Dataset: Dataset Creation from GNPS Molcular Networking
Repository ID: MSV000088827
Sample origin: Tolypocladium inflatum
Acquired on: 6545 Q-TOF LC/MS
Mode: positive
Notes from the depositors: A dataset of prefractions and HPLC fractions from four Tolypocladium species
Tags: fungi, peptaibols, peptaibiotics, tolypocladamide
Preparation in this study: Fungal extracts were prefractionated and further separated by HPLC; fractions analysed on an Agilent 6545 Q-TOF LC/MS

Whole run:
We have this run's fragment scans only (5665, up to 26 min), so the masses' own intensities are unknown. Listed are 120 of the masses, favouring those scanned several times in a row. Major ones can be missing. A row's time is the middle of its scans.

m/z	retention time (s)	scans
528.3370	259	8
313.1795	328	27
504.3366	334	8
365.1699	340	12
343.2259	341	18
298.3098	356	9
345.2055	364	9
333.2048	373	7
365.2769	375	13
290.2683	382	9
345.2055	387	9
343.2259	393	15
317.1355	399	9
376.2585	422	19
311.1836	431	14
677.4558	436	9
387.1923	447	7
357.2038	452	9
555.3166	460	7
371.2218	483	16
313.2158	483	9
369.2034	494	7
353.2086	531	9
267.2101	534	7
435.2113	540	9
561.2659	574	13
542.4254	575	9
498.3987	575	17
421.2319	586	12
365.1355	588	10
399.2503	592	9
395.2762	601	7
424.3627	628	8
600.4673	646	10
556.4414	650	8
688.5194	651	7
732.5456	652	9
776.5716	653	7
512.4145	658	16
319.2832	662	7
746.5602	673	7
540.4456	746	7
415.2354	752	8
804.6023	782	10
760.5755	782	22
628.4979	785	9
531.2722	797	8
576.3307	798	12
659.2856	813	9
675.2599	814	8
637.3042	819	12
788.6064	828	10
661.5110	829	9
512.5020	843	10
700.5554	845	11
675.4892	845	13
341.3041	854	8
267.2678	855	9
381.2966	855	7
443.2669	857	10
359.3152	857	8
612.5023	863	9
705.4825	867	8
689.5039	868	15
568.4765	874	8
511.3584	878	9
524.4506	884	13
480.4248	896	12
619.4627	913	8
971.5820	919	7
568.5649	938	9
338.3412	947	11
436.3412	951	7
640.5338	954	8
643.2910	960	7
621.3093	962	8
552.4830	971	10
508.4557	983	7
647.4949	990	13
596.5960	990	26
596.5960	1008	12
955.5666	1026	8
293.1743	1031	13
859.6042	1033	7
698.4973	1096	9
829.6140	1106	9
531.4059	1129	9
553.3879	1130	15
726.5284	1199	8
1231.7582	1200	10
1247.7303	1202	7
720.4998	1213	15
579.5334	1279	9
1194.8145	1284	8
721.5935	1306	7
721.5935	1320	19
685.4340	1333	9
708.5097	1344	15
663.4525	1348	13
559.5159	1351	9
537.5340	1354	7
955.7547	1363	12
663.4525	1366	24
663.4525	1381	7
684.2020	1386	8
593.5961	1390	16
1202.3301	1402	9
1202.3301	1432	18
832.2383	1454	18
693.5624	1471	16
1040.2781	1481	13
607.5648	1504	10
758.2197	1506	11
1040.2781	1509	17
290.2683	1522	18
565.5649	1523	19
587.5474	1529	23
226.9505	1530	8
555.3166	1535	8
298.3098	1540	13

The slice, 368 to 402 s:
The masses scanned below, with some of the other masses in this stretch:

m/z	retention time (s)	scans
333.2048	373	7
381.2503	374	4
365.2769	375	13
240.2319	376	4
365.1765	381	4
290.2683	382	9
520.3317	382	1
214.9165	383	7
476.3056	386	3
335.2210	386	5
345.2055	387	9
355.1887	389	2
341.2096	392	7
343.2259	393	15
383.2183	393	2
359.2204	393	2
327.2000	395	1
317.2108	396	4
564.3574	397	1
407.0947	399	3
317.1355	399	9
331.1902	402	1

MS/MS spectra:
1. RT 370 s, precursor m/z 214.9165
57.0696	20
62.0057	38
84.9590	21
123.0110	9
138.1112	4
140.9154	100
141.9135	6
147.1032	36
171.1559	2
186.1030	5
Best ion formula, uncertain: C3H2Cl2N2O3P+. A better scan would help confirm this. Some main peaks are unassigned, so the spectrum may be mixed.

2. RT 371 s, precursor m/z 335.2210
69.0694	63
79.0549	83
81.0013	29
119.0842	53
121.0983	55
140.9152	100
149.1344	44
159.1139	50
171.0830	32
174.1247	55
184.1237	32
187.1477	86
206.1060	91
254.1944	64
Best ion formula, uncertain: C20H31O4+. Some main peaks are unassigned, so the spectrum may be mixed.

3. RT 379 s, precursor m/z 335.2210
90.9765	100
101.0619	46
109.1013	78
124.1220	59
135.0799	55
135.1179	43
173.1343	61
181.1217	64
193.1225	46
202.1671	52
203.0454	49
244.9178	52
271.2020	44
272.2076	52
C20H31O4+; most likely C20H30O4 as [M+H]+. No structure assigned. Some main peaks are unassigned, so the spectrum may be mixed.

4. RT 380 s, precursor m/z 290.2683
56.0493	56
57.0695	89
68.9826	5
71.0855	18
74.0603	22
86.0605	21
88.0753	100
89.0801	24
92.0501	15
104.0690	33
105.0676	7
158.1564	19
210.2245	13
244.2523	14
Ion formula C16H36NO3+; adduct and structure open.
Peak assignments:
  88.0753 = C4H10NO+
  86.0605 = C4H8NO+
  74.0603 = C3H8NO+
  71.0855 = C5H11+
  57.0695 = C4H9+
  56.0493 = C3H6N+

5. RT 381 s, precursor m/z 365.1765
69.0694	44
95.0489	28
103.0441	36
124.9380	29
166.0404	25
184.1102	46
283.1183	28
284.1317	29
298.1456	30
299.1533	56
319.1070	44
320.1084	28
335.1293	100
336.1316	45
Fragments with one fitting formula: 69.0694 C5H9+.

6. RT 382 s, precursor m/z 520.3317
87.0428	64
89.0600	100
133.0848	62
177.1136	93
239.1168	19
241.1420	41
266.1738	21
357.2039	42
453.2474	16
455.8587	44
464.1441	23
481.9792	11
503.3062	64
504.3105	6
Ion formula C22H50NO12+; adduct and structure open. Class: Organooxygen compounds.
Peak assignments:
  503.3062 = C22H47O12+ (NH3 lost)
  266.1738 = C15H24NO3+
  241.1420 = C13H21O4+
  177.1136 = C11H15NO+•
  133.0848 = C6H13O3+
  89.0600 = C4H9O2+

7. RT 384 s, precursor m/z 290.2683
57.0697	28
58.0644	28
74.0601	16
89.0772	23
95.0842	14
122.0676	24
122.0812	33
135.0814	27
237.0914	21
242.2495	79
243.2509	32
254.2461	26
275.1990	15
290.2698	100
Ion formula C16H36NO3+; adduct and structure open. A better scan would help confirm this.

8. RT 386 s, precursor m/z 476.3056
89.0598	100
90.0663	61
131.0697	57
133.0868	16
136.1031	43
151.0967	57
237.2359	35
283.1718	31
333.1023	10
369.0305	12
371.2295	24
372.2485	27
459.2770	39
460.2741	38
Best ion formula, uncertain: C20H46NO11+.
Peak assignments:
  460.2741 = C19H42NO11+ (CH4 lost)
  459.2770 = C20H43O11+ (NH3 lost)
  371.2295 = C19H33NO6+•
  151.0967 = C6H15O4+
  133.0868 = C6H13O3+
  131.0697 = C6H11O3+
  89.0598 = C4H9O2+

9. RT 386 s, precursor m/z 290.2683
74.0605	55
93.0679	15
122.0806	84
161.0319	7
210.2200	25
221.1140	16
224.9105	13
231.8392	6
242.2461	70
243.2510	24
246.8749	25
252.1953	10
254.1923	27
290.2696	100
Ion formula C16H36NO3+; adduct and structure open.
Peak assignments:
  290.2696 = C16H36NO3+ (precursor)
  242.2461 = C15H32NO+ (CH4O2 lost)
  210.2200 = C14H28N+
  122.0806 = C4H12NO3+
  74.0605 = C3H8NO+

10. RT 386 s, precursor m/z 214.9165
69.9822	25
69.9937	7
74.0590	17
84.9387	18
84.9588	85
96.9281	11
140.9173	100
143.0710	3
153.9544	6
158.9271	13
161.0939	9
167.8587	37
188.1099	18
Reads as inorganic or metal-containing ion.

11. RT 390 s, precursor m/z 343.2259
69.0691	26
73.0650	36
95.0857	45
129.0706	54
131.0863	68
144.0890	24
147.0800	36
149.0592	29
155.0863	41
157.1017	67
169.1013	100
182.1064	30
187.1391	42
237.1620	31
Ion formula C22H31O3+; adduct and structure open.
Peak assignments:
  237.1620 = C18H21+
  169.1013 = C13H13+
  157.1017 = C12H13+
  155.0863 = C12H11+
  149.0592 = C9H9O2+
  147.0800 = C10H11O+
  131.0863 = C10H11+
  129.0706 = C10H9+
  95.0857 = C7H11+
  73.0650 = C4H9O+
  69.0691 = C5H9+

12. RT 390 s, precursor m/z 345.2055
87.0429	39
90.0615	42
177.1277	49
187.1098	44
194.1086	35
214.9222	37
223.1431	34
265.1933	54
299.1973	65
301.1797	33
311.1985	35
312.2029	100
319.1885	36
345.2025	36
Ion formula C21H29O4+; adduct and structure open.

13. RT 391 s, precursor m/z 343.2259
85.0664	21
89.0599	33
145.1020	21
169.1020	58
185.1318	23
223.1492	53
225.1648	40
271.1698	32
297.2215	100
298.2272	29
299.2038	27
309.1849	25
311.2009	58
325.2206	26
Ion formula C22H31O3+; adduct and structure open.
Peak assignments:
  311.2009 = C21H27O2+ (CH4O lost)
  309.1849 = C21H25O2+
  297.2215 = C21H29O+ (CH2O2 lost)
  271.1698 = C18H23O2+ (C4H8O lost)
  225.1648 = C17H21+
  223.1492 = C17H19+
  185.1318 = C14H17+
  169.1020 = C13H13+

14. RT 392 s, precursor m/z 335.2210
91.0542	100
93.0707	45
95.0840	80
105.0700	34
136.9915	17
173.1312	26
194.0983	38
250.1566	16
Ion formula C20H31O4+; adduct and structure open.
Peak assignments:
  250.1566 = C15H22O3+•
  173.1312 = C13H17+
  105.0700 = C8H9+
  93.0707 = C7H9+
  91.0542 = C7H7+
Candidates for C20H30O4 [M+H]+, with the chance of each:
  Kamebanin, C=C1C(=O)C23C(O)CC4C(C)(C)CCC(O)C4(C)C2CCC1C3O (0.16)
  other (0.84)

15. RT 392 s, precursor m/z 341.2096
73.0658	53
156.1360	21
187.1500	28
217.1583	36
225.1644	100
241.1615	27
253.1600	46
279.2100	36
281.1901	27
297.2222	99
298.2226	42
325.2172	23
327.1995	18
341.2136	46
Best ion formula, uncertain: C22H29O3+.

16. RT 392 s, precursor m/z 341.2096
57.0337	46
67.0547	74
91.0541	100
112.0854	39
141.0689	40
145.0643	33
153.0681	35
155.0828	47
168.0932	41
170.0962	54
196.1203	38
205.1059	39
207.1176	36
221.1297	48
Ion formula C22H29O3+; adduct and structure open.
Peak assignments:
  207.1176 = C16H15+
  168.0932 = C13H12+•
  145.0643 = C10H9O+
  141.0689 = C11H9+
  91.0541 = C7H7+
  67.0547 = C5H7+
  57.0337 = C3H5O+

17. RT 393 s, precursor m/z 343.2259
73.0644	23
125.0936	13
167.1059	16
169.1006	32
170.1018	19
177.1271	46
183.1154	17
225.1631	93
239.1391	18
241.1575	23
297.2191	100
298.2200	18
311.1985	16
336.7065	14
Ion formula C22H31O3+; adduct and structure open.
Peak assignments:
  311.1985 = C21H27O2+ (CH4O lost)
  297.2191 = C21H29O+ (CH2O2 lost)
  241.1575 = C17H21O+
  225.1631 = C17H21+
  183.1154 = C14H15+
  177.1271 = C12H17O+
  169.1006 = C13H13+
  167.1059 = C10H15O2+
  73.0644 = C4H9O+

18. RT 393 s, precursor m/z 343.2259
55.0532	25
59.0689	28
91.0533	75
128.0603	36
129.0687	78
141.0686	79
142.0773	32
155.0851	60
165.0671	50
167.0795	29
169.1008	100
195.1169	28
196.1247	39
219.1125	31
Ion formula C22H31O3+; adduct and structure open.
Peak assignments:
  196.1247 = C15H16+•
  195.1169 = C15H15+
  169.1008 = C13H13+
  155.0851 = C12H11+
  142.0773 = C11H10+•
  129.0687 = C10H9+
  91.0533 = C7H7+
  55.0532 = C4H7+

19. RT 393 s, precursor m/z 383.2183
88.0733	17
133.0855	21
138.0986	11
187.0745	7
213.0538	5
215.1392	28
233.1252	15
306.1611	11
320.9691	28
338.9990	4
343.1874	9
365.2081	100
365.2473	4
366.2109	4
Best ion formula, uncertain: C22H32NaO4+.
Peak assignments:
  365.2081 = C22H30NaO3+ (H2O lost)
  343.1874 = C19H28NaO4+ (C3H4 lost)
  215.1392 = C13H20NaO+
  187.0745 = C12H11O2+

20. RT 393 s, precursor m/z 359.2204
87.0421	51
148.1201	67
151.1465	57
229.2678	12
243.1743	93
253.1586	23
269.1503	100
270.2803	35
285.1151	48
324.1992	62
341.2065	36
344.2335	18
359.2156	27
Best ion formula, uncertain: C22H31O4+. Another ion of the same compound would help confirm this. Some main peaks are unassigned, so the spectrum may be mixed.

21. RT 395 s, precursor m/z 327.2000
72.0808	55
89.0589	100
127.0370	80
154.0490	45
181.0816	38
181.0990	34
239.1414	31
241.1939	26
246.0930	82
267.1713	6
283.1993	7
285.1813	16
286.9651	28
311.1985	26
Fragments with one fitting formula: 89.0589 C4H9O2+, 72.0808 C4H10N+.

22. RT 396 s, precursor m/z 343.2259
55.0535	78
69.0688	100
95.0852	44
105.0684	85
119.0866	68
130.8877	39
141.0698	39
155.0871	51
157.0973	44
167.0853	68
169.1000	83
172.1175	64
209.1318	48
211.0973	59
Best ion formula, uncertain: C22H31O3+.
Peak assignments:
  209.1318 = C16H17+
  169.1000 = C13H13+
  167.0853 = C13H11+
  141.0698 = C11H9+
  95.0852 = C7H11+
  69.0688 = C5H9+
  55.0535 = C4H7+

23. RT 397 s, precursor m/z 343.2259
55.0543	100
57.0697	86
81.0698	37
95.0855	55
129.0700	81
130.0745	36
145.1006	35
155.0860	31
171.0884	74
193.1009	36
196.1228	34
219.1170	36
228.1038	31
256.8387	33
Best ion formula, uncertain: C22H31O3+.
Peak assignments:
  155.0860 = C12H11+
  145.1006 = C11H13+
  129.0700 = C10H9+
  95.0855 = C7H11+
  81.0698 = C6H9+
  57.0697 = C4H9+
  55.0543 = C4H7+

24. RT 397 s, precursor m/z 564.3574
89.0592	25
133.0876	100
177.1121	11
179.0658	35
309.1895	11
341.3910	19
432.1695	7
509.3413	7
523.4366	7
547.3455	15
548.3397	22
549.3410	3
Ion formula C24H54NO13+; adduct and structure open.
Peak assignments:
  309.1895 = C14H29O7+
  177.1121 = C8H17O4+
  89.0592 = C4H9O2+

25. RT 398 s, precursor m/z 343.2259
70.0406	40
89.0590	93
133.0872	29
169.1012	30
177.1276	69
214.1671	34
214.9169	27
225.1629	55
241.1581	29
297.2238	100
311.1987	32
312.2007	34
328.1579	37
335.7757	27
Best ion formula, uncertain: C22H31O3+.

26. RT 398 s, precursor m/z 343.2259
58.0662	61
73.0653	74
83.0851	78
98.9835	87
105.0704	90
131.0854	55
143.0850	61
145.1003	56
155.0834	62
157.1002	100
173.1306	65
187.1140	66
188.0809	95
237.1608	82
Best ion formula, uncertain: C22H31O3+. Some main peaks are unassigned, so the spectrum may be mixed.

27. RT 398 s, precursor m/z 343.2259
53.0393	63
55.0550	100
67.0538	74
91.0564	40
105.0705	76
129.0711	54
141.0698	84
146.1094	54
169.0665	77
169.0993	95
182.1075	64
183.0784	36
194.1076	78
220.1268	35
Best ion formula, uncertain: C22H31O3+.
Peak assignments:
  194.1076 = C15H14+•
  146.1094 = C11H14+•
  141.0698 = C11H9+
  105.0705 = C8H9+
  67.0538 = C5H7+
  55.0550 = C4H7+
  53.0393 = C4H5+
Candidates for C22H30O3 [M+H]+, with the chance of each:
  C=CCCCCCc1ccccc1C(=O)CC(CC=C)C(=O)OCC (0.10)
  other (0.90)

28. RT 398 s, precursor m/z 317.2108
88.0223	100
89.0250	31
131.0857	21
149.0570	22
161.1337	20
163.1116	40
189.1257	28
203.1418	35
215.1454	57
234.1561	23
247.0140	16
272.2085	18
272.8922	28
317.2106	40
Best ion formula, uncertain: C20H29O3+. Some main peaks are unassigned, so the spectrum may be mixed.

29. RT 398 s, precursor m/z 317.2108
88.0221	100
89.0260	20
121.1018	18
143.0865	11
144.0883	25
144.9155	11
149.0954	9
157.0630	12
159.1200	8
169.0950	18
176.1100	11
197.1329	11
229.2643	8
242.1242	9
C20H29O3+; most likely C20H28O3 as [M+H]+. No structure assigned. Some main peaks are unassigned, so the spectrum may be mixed.

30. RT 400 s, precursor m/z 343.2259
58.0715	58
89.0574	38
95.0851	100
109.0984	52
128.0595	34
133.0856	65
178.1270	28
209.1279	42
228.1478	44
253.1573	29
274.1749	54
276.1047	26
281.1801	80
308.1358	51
Ion formula C22H31O3+; adduct and structure open. A better scan would help confirm this. Some main peaks are unassigned, so the spectrum may be mixed.

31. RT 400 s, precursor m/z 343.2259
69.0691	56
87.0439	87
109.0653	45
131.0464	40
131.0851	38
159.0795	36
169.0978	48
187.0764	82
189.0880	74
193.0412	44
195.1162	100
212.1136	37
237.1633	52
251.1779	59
Ion formula C22H31O3+; adduct and structure open.
Peak assignments:
  251.1779 = C19H23+ (C3H8O3 lost)
  237.1633 = C18H21+
  195.1162 = C15H15+
  159.0795 = C11H11O+
  131.0851 = C10H11+
  109.0653 = C7H9O+
  87.0439 = C4H7O2+
  69.0691 = C5H9+

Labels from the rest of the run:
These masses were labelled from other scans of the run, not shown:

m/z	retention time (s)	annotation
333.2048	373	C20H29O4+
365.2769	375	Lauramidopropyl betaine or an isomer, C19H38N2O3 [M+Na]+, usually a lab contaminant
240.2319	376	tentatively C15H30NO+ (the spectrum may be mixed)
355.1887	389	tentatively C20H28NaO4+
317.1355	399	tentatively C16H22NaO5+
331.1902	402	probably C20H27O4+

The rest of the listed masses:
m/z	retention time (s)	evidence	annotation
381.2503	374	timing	probably [M+K]+ of the molecule that gives 365.2769 (Lauramidopropyl betaine or an isomer), usually a lab contaminant
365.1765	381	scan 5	unknown
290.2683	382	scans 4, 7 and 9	C16H36NO3+
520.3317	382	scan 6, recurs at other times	C22H50NO12+ (perhaps background, or a peak's tail)
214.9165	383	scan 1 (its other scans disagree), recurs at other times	tentatively C3H2Cl2N2O3P+ (the spectrum may be mixed) (perhaps background, or a peak's tail)
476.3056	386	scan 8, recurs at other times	tentatively C20H46NO11+ (perhaps background, or a peak's tail)
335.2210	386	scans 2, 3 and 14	probably C20H30O4 [M+H]+ (the spectrum may be mixed)
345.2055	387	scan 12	probably C21H29O4+
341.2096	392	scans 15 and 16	tentatively C22H29O3+
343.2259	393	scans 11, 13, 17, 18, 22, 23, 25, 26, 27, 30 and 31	C22H31O3+
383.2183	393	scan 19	tentatively C22H32NaO4+
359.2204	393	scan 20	tentatively C22H31O4+ (the spectrum may be mixed)
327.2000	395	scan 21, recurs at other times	unknown (perhaps background, or a peak's tail)
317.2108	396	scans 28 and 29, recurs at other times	probably C20H28O3 [M+H]+ (the spectrum may be mixed) (perhaps background, or a peak's tail)
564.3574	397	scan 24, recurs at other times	C24H54NO13+ (perhaps background, or a peak's tail)
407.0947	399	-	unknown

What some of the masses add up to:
- At 375 s, 2 masses probably come from one molecule, Lauramidopropyl betaine or an isomer (C19H38N2O3), usually a lab contaminant: 365.2769 [M+Na]+ and 381.2503 [M+K]+.